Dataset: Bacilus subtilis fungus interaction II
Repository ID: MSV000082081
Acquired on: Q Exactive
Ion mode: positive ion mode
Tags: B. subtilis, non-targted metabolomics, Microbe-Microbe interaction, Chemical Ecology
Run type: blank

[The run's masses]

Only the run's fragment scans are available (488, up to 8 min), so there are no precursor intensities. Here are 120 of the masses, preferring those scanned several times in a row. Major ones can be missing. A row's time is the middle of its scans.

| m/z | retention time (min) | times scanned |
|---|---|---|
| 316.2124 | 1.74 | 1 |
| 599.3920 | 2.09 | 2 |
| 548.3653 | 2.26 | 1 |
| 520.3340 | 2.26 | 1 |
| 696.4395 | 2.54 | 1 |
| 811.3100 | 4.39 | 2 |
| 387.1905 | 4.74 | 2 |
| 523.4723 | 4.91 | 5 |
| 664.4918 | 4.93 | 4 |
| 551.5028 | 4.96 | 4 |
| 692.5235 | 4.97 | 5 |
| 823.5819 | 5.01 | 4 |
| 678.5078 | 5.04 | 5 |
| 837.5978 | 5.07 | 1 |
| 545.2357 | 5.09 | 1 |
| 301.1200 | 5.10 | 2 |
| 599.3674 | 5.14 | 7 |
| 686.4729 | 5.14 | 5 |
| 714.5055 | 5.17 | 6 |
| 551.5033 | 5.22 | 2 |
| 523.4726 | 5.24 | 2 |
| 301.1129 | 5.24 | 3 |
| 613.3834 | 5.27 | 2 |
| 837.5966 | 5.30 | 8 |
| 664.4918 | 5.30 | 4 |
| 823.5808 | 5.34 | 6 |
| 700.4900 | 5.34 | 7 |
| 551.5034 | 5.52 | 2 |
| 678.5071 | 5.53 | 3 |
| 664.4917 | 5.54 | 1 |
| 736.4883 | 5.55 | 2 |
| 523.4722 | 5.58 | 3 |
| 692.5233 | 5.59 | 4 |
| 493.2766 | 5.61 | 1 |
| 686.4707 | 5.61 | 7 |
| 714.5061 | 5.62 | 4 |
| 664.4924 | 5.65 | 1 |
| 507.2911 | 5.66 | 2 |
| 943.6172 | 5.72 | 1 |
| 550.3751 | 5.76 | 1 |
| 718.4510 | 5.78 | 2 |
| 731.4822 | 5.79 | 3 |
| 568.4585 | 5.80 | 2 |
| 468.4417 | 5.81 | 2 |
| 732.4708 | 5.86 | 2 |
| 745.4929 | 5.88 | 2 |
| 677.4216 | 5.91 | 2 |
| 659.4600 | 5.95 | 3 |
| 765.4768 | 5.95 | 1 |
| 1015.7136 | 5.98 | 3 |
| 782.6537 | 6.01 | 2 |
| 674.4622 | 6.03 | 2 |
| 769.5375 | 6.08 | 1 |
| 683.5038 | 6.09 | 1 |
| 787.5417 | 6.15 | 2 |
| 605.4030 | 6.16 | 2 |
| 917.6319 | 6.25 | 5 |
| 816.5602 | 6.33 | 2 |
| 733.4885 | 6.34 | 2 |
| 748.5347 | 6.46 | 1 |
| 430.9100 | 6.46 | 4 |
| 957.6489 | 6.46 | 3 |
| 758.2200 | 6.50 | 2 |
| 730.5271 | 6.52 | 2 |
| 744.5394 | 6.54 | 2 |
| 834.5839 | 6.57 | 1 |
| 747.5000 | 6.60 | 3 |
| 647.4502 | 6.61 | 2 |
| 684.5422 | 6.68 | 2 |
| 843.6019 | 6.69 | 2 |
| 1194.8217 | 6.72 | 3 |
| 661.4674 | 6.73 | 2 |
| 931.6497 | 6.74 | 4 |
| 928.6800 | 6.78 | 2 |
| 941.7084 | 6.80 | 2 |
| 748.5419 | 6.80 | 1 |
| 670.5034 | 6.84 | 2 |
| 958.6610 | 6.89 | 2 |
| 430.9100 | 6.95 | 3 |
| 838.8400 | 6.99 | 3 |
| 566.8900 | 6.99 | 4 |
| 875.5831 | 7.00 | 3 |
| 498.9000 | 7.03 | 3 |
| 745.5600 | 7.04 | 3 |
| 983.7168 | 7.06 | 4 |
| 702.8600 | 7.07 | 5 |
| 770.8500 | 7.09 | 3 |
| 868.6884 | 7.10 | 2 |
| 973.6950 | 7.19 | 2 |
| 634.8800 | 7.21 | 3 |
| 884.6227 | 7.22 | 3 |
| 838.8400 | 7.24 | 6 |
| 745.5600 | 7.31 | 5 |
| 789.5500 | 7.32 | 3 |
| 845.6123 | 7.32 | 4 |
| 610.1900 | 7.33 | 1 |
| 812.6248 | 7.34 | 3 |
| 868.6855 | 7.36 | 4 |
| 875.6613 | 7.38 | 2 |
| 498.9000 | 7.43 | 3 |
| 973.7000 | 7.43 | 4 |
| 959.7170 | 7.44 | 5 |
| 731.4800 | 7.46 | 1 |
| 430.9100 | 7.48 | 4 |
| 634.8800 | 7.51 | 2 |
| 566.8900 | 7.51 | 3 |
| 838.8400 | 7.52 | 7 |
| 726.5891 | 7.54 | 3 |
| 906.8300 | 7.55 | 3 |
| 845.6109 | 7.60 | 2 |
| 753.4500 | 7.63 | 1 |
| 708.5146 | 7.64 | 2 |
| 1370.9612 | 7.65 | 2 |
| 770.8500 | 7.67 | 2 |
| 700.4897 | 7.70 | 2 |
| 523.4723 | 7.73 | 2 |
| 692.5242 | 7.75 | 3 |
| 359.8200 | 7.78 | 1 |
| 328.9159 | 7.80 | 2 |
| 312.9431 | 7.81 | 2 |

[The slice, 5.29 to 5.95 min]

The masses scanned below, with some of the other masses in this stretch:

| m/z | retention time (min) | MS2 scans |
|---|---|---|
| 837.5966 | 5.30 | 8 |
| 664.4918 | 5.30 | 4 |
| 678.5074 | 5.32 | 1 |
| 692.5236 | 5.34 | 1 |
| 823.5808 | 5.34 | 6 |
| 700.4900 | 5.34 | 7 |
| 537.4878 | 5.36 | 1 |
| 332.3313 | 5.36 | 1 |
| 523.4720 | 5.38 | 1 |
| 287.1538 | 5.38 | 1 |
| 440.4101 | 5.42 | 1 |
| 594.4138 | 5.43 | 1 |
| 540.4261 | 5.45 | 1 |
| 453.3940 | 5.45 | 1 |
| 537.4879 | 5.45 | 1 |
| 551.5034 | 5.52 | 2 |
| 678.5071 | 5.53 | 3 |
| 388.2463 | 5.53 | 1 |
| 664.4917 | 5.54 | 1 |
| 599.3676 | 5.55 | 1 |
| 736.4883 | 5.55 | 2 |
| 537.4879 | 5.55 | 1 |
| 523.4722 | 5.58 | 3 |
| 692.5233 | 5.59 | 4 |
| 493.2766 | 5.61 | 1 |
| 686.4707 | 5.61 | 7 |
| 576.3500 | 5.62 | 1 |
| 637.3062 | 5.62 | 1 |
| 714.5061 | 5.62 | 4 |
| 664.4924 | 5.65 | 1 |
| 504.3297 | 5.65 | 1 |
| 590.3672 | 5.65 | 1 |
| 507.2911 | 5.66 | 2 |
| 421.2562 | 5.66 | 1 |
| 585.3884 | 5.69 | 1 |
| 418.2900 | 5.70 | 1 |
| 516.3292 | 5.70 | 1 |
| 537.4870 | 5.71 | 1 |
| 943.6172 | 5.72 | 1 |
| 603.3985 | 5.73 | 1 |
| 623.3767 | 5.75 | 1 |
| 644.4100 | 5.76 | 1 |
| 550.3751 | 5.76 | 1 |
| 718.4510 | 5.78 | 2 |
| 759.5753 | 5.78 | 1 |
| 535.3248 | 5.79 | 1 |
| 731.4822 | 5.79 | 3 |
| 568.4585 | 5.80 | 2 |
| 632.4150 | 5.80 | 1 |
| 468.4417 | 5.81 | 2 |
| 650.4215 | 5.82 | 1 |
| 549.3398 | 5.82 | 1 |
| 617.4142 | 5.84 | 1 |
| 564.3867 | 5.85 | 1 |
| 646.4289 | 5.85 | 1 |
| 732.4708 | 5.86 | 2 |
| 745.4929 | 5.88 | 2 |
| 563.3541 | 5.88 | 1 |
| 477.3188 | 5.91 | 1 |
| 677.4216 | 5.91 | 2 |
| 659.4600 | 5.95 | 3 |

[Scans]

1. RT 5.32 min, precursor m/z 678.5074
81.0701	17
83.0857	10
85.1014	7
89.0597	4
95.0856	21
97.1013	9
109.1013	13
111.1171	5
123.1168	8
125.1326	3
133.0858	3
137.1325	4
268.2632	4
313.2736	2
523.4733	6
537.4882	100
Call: PE 31:0, C36H72NO8P, [M+H]+; phosphatidylethanolamine by its class-specific fragments. Sum composition; the individual chains are not resolved.
Peak formulas, by exact mass:
537.4882 C34H65O4+ (loss of C2H8NO4P)
523.4733 C33H63O4+ (loss of C3H10NO4P)
268.2632 C17H34NO+
137.1325 C10H17+
123.1168 C9H15+
111.1171 C8H15+
109.1013 C8H13+
97.1013 C7H13+
95.0856 C7H11+
85.1014 C6H13+
83.0857 C6H11+
81.0701 C6H9+

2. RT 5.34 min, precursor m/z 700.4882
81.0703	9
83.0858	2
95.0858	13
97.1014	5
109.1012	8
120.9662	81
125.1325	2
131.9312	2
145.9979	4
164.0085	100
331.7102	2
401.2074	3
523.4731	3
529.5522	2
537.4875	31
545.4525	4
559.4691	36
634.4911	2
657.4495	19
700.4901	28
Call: Comes out with scan 1, and together they fit one molecule, C36H72NO8P, as [M+H]+ there and [M+Na]+ here. That would make the ion C36H72NNaO8P+.
Peak formulas, by exact mass:
700.4901 C36H72NNaO8P+ (precursor)
657.4495 C34H67NaO8P+ (loss of C2H5N)
559.4691 C34H64NaO4+ (loss of C2H8NO4P)
545.4525 C33H62NaO4+ (loss of C3H10NO4P)
164.0085 C2H8NNaO4P+
109.1012 C8H13+
97.1014 C7H13+
95.0858 C7H11+
81.0703 C6H9+

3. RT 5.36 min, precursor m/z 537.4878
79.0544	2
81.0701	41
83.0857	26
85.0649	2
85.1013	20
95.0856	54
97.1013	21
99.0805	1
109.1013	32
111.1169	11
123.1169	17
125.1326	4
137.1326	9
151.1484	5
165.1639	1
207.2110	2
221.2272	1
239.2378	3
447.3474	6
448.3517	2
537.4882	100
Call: Ranked ion formulas (unconfirmed): C34H65O4+ 0.85. If C34H65O4+: assigned product ions: 239.2378 C16H31O+, 207.2110 C15H27+, 151.1484 C11H19+, 137.1326 C10H17+, 125.1326 C9H17+, 123.1169 C9H15+, 111.1169 C8H15+, 109.1013 C8H13+, 97.1013 C7H13+, 95.0856 C7H11+, 85.1013 C6H13+, 83.0857 C6H11+, 81.0701 C6H9+.

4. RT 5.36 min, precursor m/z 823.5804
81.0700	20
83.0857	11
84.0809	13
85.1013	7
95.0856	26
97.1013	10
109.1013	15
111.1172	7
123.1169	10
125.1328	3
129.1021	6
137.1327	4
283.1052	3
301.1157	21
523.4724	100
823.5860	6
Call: [M+H]+ of C42H83N2O11P; a weak lead is CCCCCCCCCCCCCCC(=O)OCC(COP(=O)(O)OCC(O)COC(=O)C(N)CCCCN)OC(=O)CCCCCCCCCCCCCC or something close to it. (p = 0.52). Likely class: Glycerophospholipids.
Structure candidates for C42H83N2O11P [M+H]+, most likely first:
CCCCCCCCCCCCCCC(=O)OCC(COP(=O)(O)OCC(O)COC(=O)C(N)CCCCN)OC(=O)CCCCCCCCCCCCCC, p=32%
CC(C)CCCCCCCCCCCC(=O)OCC(COP(=O)(O)OCC(O)COC(=O)C(N)CCCCN)OC(=O)CCCCCCCCCCCC(C)C (in silico), p=6%
something else, p=62%
Peak formulas, by exact mass:
823.5860 C42H84N2O11P+ (precursor)
523.4724 C33H63O4+
137.1327 C10H17+
129.1021 C6H13N2O+
123.1169 C9H15+
111.1172 C8H15+
109.1013 C8H13+
97.1013 C7H13+
95.0856 C7H11+
85.1013 C6H13+
84.0809 C5H10N+
83.0857 C6H11+
81.0700 C6H9+

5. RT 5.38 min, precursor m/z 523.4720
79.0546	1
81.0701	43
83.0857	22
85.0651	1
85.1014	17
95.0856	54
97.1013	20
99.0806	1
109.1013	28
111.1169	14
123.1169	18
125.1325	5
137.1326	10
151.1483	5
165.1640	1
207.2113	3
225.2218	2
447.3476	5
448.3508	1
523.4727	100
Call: Best ion formula, uncertain: C33H63O4+. (p = 0.66).
Peak formulas, by exact mass:
523.4727 C33H63O4+ (precursor)
207.2113 C15H27+
151.1483 C11H19+
137.1326 C10H17+
125.1325 C9H17+
123.1169 C9H15+
111.1169 C8H15+
109.1013 C8H13+
97.1013 C7H13+
95.0856 C7H11+
85.1014 C6H13+
83.0857 C6H11+
81.0701 C6H9+

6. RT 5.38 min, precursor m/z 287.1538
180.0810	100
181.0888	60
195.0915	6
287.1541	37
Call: Likely formula C20H18N2 ([M+H]+, ion C20H19N2+). (p = 0.72).
Peak formulas, by exact mass:
287.1541 C20H19N2+ (precursor)
195.0915 C13H11N2+ (loss of C7H8)
181.0888 C13H11N+•
180.0810 C13H10N+ (loss of C7H9N)

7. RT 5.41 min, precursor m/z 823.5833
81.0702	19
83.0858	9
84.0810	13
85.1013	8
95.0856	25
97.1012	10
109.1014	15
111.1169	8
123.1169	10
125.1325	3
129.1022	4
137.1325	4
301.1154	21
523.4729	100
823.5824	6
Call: [M+H]+ of C42H83N2O11P; a weak lead is CCCCCCCCCCCCCCC(=O)OCC(COP(=O)(O)OCC(O)COC(=O)C(N)CCCCN)OC(=O)CCCCCCCCCCCCCC or something close to it. (p = 0.52). Likely class: Glycerophospholipids.
Structure candidates for C42H83N2O11P [M+H]+, most likely first:
CCCCCCCCCCCCCCC(=O)OCC(COP(=O)(O)OCC(O)COC(=O)C(N)CCCCN)OC(=O)CCCCCCCCCCCCCC, p=32%
CC(C)CCCCCCCCCCCC(=O)OCC(COP(=O)(O)OCC(O)COC(=O)C(N)CCCCN)OC(=O)CCCCCCCCCCCC(C)C (in silico), p=6%
something else, p=62%
Peak formulas, by exact mass:
823.5824 C42H84N2O11P+ (precursor)
137.1325 C10H17+
129.1022 C6H13N2O+
123.1169 C9H15+
111.1169 C8H15+
109.1014 C8H13+
97.1012 C7H13+
95.0856 C7H11+
85.1013 C6H13+
84.0810 C5H10N+
83.0858 C6H11+
81.0702 C6H9+

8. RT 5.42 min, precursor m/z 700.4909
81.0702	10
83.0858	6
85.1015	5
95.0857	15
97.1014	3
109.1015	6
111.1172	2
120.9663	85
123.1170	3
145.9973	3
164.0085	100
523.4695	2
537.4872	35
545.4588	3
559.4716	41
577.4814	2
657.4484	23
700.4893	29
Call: Elutes with scan 1, and the two masses fit one molecule, C36H72NO8P, as [M+H]+ there and [M+Na]+ here. The ion is then C36H72NNaO8P+.
Peak formulas, by exact mass:
700.4893 C36H72NNaO8P+ (precursor)
657.4484 C34H67NaO8P+ (loss of C2H5N)
559.4716 C34H64NaO4+ (loss of C2H8NO4P)
164.0085 C2H8NNaO4P+
109.1015 C8H13+
95.0857 C7H11+
85.1015 C6H13+
83.0858 C6H11+
81.0702 C6H9+

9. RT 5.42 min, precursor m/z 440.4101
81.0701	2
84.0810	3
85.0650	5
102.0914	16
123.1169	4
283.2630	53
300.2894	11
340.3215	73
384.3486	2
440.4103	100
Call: Likely formula C27H53NO3 ([M+H]+, ion C27H54NO3+). (p = 0.98). Likely class: Fatty Acyls.
Structure candidates for C27H53NO3 [M+H]+, most likely first:
CCCCCCCCCCCCCCCC(=O)OCCN1C(C)(C)CC(O)CC1(C)C (in silico), p=20%
something else, p=80%
Peak formulas, by exact mass:
440.4103 C27H54NO3+ (precursor)
340.3215 C21H42NO2+ (loss of C6H12O)
300.2894 C18H38NO2+ (loss of C9H16O)
283.2630 C18H35O2+ (loss of C9H19NO)
123.1169 C9H15+
102.0914 C5H12NO+
85.0650 C5H9O+

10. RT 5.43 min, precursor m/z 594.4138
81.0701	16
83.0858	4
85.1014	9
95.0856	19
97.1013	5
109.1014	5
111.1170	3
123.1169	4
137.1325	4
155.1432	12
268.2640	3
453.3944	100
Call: Lipid: PE 25:0 (C30H60NO8P, [M+H]+).
Peak formulas, by exact mass:
453.3944 C28H53O4+ (loss of C2H8NO4P)
155.1432 C10H19O+
137.1325 C10H17+
109.1014 C8H13+
97.1013 C7H13+
95.0856 C7H11+
85.1014 C6H13+
83.0858 C6H11+
81.0701 C6H9+

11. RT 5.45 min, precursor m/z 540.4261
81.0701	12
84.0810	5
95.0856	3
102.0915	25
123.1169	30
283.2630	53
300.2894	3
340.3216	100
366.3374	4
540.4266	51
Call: Ion formula C31H58NO6+; adduct and structure open. (p = 0.99). Likely class: Fatty Acyls.
Peak formulas, by exact mass:
540.4266 C31H58NO6+ (precursor)
340.3216 C21H42NO2+
283.2630 C18H35O2+
123.1169 C9H15+
102.0915 C5H12NO+
84.0810 C5H10N+
81.0701 C6H9+

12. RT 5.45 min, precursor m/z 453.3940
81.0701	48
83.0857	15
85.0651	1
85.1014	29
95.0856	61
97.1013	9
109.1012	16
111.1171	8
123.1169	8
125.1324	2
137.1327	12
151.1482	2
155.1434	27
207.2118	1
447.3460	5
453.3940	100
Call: Ion formula C28H53O4+; adduct and structure open. (p = 0.98). Likely class: Glycerolipids.
Peak formulas, by exact mass:
453.3940 C28H53O4+ (precursor)
155.1434 C10H19O+
137.1327 C10H17+
123.1169 C9H15+
111.1171 C8H15+
109.1012 C8H13+
97.1013 C7H13+
95.0856 C7H11+
85.1014 C6H13+
83.0857 C6H11+
81.0701 C6H9+

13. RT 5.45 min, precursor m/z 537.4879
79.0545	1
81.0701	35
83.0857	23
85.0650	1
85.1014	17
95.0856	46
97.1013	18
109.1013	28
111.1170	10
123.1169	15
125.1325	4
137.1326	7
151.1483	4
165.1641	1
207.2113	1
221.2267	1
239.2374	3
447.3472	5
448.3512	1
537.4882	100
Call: Ranked ion formulas (unconfirmed): C34H65O4+ 0.84. If C34H65O4+: peaks explained: 239.2374 C16H31O+, 151.1483 C11H19+, 137.1326 C10H17+, 125.1325 C9H17+, 123.1169 C9H15+, 111.1170 C8H15+, 109.1013 C8H13+, 97.1013 C7H13+, 95.0856 C7H11+, 85.1014 C6H13+, 83.0857 C6H11+, 81.0701 C6H9+.

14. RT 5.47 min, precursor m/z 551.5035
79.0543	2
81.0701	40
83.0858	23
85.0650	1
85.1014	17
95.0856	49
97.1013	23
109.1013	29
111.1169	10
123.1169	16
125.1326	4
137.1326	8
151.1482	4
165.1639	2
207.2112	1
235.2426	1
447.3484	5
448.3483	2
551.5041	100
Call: Best ion formula, uncertain: C35H67O4+. (p = 0.70). Likely class: Glycerolipids.
Peak formulas, by exact mass:
551.5041 C35H67O4+ (precursor)
151.1482 C11H19+
137.1326 C10H17+
125.1326 C9H17+
123.1169 C9H15+
111.1169 C8H15+
109.1013 C8H13+
97.1013 C7H13+
95.0856 C7H11+
85.1014 C6H13+
83.0858 C6H11+
81.0701 C6H9+

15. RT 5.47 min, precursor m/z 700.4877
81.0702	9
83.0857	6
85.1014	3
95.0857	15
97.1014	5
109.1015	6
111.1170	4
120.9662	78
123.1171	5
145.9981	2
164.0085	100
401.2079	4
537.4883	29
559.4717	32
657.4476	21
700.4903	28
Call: Elutes with scan 1, and together they fit one molecule, C36H72NO8P, as [M+H]+ there and [M+Na]+ here. That would make the ion C36H72NNaO8P+.
Peak formulas, by exact mass:
700.4903 C36H72NNaO8P+ (precursor)
657.4476 C34H67NaO8P+ (loss of C2H5N)
559.4717 C34H64NaO4+ (loss of C2H8NO4P)
401.2079 C18H35NaO6P+
164.0085 C2H8NNaO4P+
123.1171 C9H15+
111.1170 C8H15+
109.1015 C8H13+
97.1014 C7H13+
95.0857 C7H11+
83.0857 C6H11+
81.0702 C6H9+

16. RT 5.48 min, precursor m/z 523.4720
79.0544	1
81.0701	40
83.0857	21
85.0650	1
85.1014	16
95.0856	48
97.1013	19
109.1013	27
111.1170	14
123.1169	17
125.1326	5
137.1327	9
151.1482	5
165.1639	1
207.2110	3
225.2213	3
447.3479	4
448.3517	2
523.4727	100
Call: Best ion formula, uncertain: C33H63O4+. (p = 0.66).
Peak formulas, by exact mass:
523.4727 C33H63O4+ (precursor)
225.2213 C15H29O+
207.2110 C15H27+
151.1482 C11H19+
137.1327 C10H17+
125.1326 C9H17+
123.1169 C9H15+
111.1170 C8H15+
109.1013 C8H13+
97.1013 C7H13+
95.0856 C7H11+
85.1014 C6H13+
83.0857 C6H11+
81.0701 C6H9+

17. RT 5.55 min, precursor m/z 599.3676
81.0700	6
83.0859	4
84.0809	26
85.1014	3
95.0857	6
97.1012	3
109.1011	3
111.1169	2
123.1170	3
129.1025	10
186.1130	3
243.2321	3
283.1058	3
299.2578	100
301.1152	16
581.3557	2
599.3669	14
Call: Fragments with one fitting formula: 129.1025 C6H13N2O+, 95.0857 C7H11+, 84.0809 C5H10N+, 81.0700 C6H9+. Often a marker: 84.0809 (lysine or pipecolate immonium); isomers are possible. Ranked ion formulas (unconfirmed): C34H51N2O7+ 0.13.

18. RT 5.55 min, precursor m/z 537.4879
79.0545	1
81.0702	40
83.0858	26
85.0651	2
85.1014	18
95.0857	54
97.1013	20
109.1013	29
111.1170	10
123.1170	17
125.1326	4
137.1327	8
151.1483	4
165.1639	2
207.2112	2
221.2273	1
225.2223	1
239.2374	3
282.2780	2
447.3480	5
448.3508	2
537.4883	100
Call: Ranked ion formulas (unconfirmed): C34H65O4+ 0.84. If C34H65O4+: fragment formulas: 239.2374 C16H31O+, 151.1483 C11H19+, 137.1327 C10H17+, 125.1326 C9H17+, 123.1170 C9H15+, 111.1170 C8H15+, 109.1013 C8H13+, 97.1013 C7H13+, 95.0857 C7H11+, 85.1014 C6H13+, 83.0858 C6H11+, 81.0702 C6H9+.

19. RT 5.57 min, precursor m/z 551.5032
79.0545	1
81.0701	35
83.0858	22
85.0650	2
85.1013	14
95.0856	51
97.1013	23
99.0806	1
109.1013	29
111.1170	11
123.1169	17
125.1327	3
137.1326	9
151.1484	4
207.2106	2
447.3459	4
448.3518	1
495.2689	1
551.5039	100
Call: Best ion formula, uncertain: C35H67O4+. (p = 0.70). Likely class: Glycerolipids.
Peak formulas, by exact mass:
551.5039 C35H67O4+ (precursor)
151.1484 C11H19+
137.1326 C10H17+
125.1327 C9H17+
123.1169 C9H15+
111.1170 C8H15+
109.1013 C8H13+
97.1013 C7H13+
95.0856 C7H11+
85.1013 C6H13+
83.0858 C6H11+
81.0701 C6H9+

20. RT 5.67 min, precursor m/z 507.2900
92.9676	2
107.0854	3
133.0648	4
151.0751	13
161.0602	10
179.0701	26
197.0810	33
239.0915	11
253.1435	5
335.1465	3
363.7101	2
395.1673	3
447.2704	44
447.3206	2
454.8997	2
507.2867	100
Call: Mass differences fit C2H4O2 to 447.2704. Fragments with one fitting formula: 107.0854 C8H11+. Ranked ion formulas (unconfirmed): C27H43N2O5S+ 0.17.

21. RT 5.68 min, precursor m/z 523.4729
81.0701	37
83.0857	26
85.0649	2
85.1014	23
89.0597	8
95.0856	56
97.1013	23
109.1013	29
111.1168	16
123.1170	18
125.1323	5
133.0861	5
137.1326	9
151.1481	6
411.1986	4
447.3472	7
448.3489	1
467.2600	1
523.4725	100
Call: Best ion formula, uncertain: C33H63O4+. (p = 0.66).
Peak formulas, by exact mass:
523.4725 C33H63O4+ (precursor)
151.1481 C11H19+
137.1326 C10H17+
125.1323 C9H17+
123.1170 C9H15+
111.1168 C8H15+
109.1013 C8H13+
97.1013 C7H13+
95.0856 C7H11+
85.1014 C6H13+
83.0857 C6H11+
81.0701 C6H9+

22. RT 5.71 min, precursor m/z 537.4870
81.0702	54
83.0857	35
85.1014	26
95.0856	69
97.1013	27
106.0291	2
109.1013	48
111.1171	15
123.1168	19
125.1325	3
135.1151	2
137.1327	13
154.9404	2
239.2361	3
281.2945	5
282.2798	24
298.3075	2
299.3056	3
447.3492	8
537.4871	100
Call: Ranked ion formulas (unconfirmed): C34H65O4+ 0.80. If right, neutral C34H64O4, [M+H]+. If C34H65O4+: fragment formulas: 239.2361 C16H31O+, 137.1327 C10H17+, 125.1325 C9H17+, 123.1168 C9H15+, 111.1171 C8H15+, 109.1013 C8H13+, 97.1013 C7H13+, 95.0856 C7H11+, 85.1014 C6H13+, 83.0857 C6H11+, 81.0702 C6H9+.

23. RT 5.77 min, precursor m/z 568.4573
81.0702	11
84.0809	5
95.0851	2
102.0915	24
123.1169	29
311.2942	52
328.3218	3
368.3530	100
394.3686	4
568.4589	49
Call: Ion formula C33H62NO6+; adduct and structure open. (p = 0.99). Likely class: Fatty Acyls.
Peak formulas, by exact mass:
568.4589 C33H62NO6+ (precursor)
394.3686 C25H48NO2+ (loss of C8H14O4)
368.3530 C23H46NO2+
311.2942 C20H39O2+
123.1169 C9H15+
102.0915 C5H12NO+
84.0809 C5H10N+
81.0702 C6H9+

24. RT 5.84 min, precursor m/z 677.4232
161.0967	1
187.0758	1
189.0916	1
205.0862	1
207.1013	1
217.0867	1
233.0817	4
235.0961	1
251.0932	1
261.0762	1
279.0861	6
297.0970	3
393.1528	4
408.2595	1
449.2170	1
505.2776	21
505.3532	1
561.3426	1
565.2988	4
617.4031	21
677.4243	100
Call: Mass differences fit C2H4O2 to 617.4031. Ranked ion formulas (unconfirmed): C36H62NaO10+ 0.11; C38H61O10+ 0.10; C33H61N2O12+ 0.10.

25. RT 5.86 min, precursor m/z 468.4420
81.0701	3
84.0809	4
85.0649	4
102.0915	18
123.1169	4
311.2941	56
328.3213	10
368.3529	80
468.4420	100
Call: [M+H]+ of C29H57NO3; probably CCCCCCCCCCCCCCCCCC(=O)OCCN1C(C)(C)CC(O)CC1(C)C or a near isomer. (p = 0.71). Likely class: Fatty Acyls.
Peak formulas, by exact mass:
468.4420 C29H58NO3+ (precursor)
368.3529 C23H46NO2+ (loss of C6H12O)
328.3213 C20H42NO2+ (loss of C9H16O)
311.2941 C20H39O2+ (loss of C9H19NO)
123.1169 C9H15+
102.0915 C5H12NO+
85.0649 C5H9O+
84.0809 C5H10N+

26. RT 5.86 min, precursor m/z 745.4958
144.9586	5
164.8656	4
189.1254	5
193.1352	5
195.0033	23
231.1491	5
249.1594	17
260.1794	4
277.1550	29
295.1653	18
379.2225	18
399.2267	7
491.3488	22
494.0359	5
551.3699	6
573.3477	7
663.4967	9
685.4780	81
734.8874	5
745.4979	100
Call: Best ion formula, uncertain: C40H70N2NaO9+. A better scan would help confirm this. (p = 0.70).
Peak formulas, by exact mass:
745.4979 C40H70N2NaO9+ (precursor)
685.4780 C38H66N2NaO7+ (loss of C2H4O2)
663.4967 C38H67N2O7+ (loss of C2H3NaO2)
295.1653 C15H23N2O4+
277.1550 C15H21N2O3+
249.1594 C14H21N2O2+
231.1491 C14H19N2O+
189.1254 C11H18NaO+

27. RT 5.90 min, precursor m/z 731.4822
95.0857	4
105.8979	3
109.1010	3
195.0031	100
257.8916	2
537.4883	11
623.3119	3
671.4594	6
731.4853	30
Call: Likely formula C37H73O10P ([M+Na]+, ion C37H73NaO10P+). (p = 0.80). Likely class: Glycerophospholipids. A better scan would help confirm this.
Peak formulas, by exact mass:
731.4853 C37H73NaO10P+ (precursor)
671.4594 C35H69NaO8P+ (loss of C2H4O2)
195.0031 C3H9NaO6P+

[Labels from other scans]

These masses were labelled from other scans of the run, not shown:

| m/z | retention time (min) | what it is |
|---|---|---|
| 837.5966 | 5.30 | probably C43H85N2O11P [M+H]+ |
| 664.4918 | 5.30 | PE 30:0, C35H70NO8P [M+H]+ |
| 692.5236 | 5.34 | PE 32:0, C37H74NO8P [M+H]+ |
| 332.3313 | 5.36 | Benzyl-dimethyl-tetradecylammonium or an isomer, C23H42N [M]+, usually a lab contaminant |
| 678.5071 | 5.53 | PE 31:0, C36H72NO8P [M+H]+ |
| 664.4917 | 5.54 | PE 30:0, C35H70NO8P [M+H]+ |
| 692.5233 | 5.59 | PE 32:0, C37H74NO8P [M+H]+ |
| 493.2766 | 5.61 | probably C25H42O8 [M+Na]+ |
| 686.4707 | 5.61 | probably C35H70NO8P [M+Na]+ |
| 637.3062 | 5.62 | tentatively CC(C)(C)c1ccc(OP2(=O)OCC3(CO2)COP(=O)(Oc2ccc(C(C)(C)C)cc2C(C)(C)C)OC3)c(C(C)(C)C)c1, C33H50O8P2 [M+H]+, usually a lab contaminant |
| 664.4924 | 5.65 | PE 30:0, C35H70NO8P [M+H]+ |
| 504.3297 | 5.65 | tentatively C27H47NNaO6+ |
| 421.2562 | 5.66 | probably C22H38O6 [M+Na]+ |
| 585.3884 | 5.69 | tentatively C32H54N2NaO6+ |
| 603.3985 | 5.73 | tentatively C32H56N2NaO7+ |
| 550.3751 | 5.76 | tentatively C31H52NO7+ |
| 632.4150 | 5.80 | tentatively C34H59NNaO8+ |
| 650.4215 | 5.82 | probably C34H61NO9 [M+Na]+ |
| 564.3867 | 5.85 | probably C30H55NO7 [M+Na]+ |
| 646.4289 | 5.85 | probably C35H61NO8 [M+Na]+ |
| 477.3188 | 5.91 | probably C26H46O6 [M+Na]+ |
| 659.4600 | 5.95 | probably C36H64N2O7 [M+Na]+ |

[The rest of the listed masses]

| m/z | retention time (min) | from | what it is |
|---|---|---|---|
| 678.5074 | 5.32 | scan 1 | PE 31:0, C36H72NO8P [M+H]+ |
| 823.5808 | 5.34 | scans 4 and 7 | tentatively CCCCCCCCCCCCCCC(=O)OCC(COP(=O)(O)OCC(O)COC(=O)C(N)CCCCN)OC(=O)CCCCCCCCCCCCCC or an isomer, C42H83N2O11P [M+H]+ |
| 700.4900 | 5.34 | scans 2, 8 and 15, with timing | probably [M+Na]+ of the molecule that gives 678.5074 (PE 31:0) |
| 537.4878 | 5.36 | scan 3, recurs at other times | not assigned (perhaps background, or a peak's tail) |
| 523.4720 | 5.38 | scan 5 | tentatively C33H63O4+ |
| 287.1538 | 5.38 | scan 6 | probably C20H18N2 [M+H]+ |
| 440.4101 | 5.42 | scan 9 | probably C27H53NO3 [M+H]+ |
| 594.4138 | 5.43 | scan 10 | PE 25:0, C30H60NO8P [M+H]+ |
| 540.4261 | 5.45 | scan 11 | C31H58NO6+ |
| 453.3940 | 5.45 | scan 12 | C28H53O4+ |
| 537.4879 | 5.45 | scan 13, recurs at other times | not assigned (perhaps background, or a peak's tail) |
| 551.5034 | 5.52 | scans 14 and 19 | tentatively C35H67O4+ |
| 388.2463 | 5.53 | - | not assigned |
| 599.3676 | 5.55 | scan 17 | not assigned |
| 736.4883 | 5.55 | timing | probably [M+2Na-H]+ of the molecule that gives 692.5233 (PE 32:0) |
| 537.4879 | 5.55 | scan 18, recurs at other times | not assigned (perhaps background, or a peak's tail) |
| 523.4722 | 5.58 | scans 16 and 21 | tentatively C33H63O4+ |
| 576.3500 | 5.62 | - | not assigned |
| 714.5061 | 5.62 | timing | probably [M+Na]+ of the molecule that gives 692.5233 (PE 32:0) |
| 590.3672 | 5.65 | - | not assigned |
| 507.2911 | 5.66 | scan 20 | not assigned |
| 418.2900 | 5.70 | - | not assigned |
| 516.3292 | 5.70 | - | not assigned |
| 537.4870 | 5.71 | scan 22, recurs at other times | not assigned (perhaps background, or a peak's tail) |
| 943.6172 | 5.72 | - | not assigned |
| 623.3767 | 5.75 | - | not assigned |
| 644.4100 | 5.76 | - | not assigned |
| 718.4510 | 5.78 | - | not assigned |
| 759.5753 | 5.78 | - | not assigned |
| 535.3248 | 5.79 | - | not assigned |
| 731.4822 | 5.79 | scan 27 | probably C37H73O10P [M+Na]+ |
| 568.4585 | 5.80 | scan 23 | C33H62NO6+ |
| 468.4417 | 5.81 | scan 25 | likely CCCCCCCCCCCCCCCCCC(=O)OCCN1C(C)(C)CC(O)CC1(C)C or an isomer, C29H57NO3 [M+H]+, usually a lab contaminant |
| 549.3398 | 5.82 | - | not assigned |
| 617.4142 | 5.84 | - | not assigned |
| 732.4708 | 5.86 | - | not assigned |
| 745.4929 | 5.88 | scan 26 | tentatively C40H70N2NaO9+ |
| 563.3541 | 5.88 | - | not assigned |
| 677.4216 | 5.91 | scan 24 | not assigned |

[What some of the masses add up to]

- At 5.32 min, 2 masses probably come from one molecule, PE 31:0 (C36H72NO8P): 678.5074 [M+H]+ and 700.4900 [M+Na]+.
- At 5.59 min, 3 masses probably come from one molecule, PE 32:0 (C37H74NO8P): 692.5233 [M+H]+, 714.5061 [M+Na]+ and 736.4883 [M+2Na-H]+.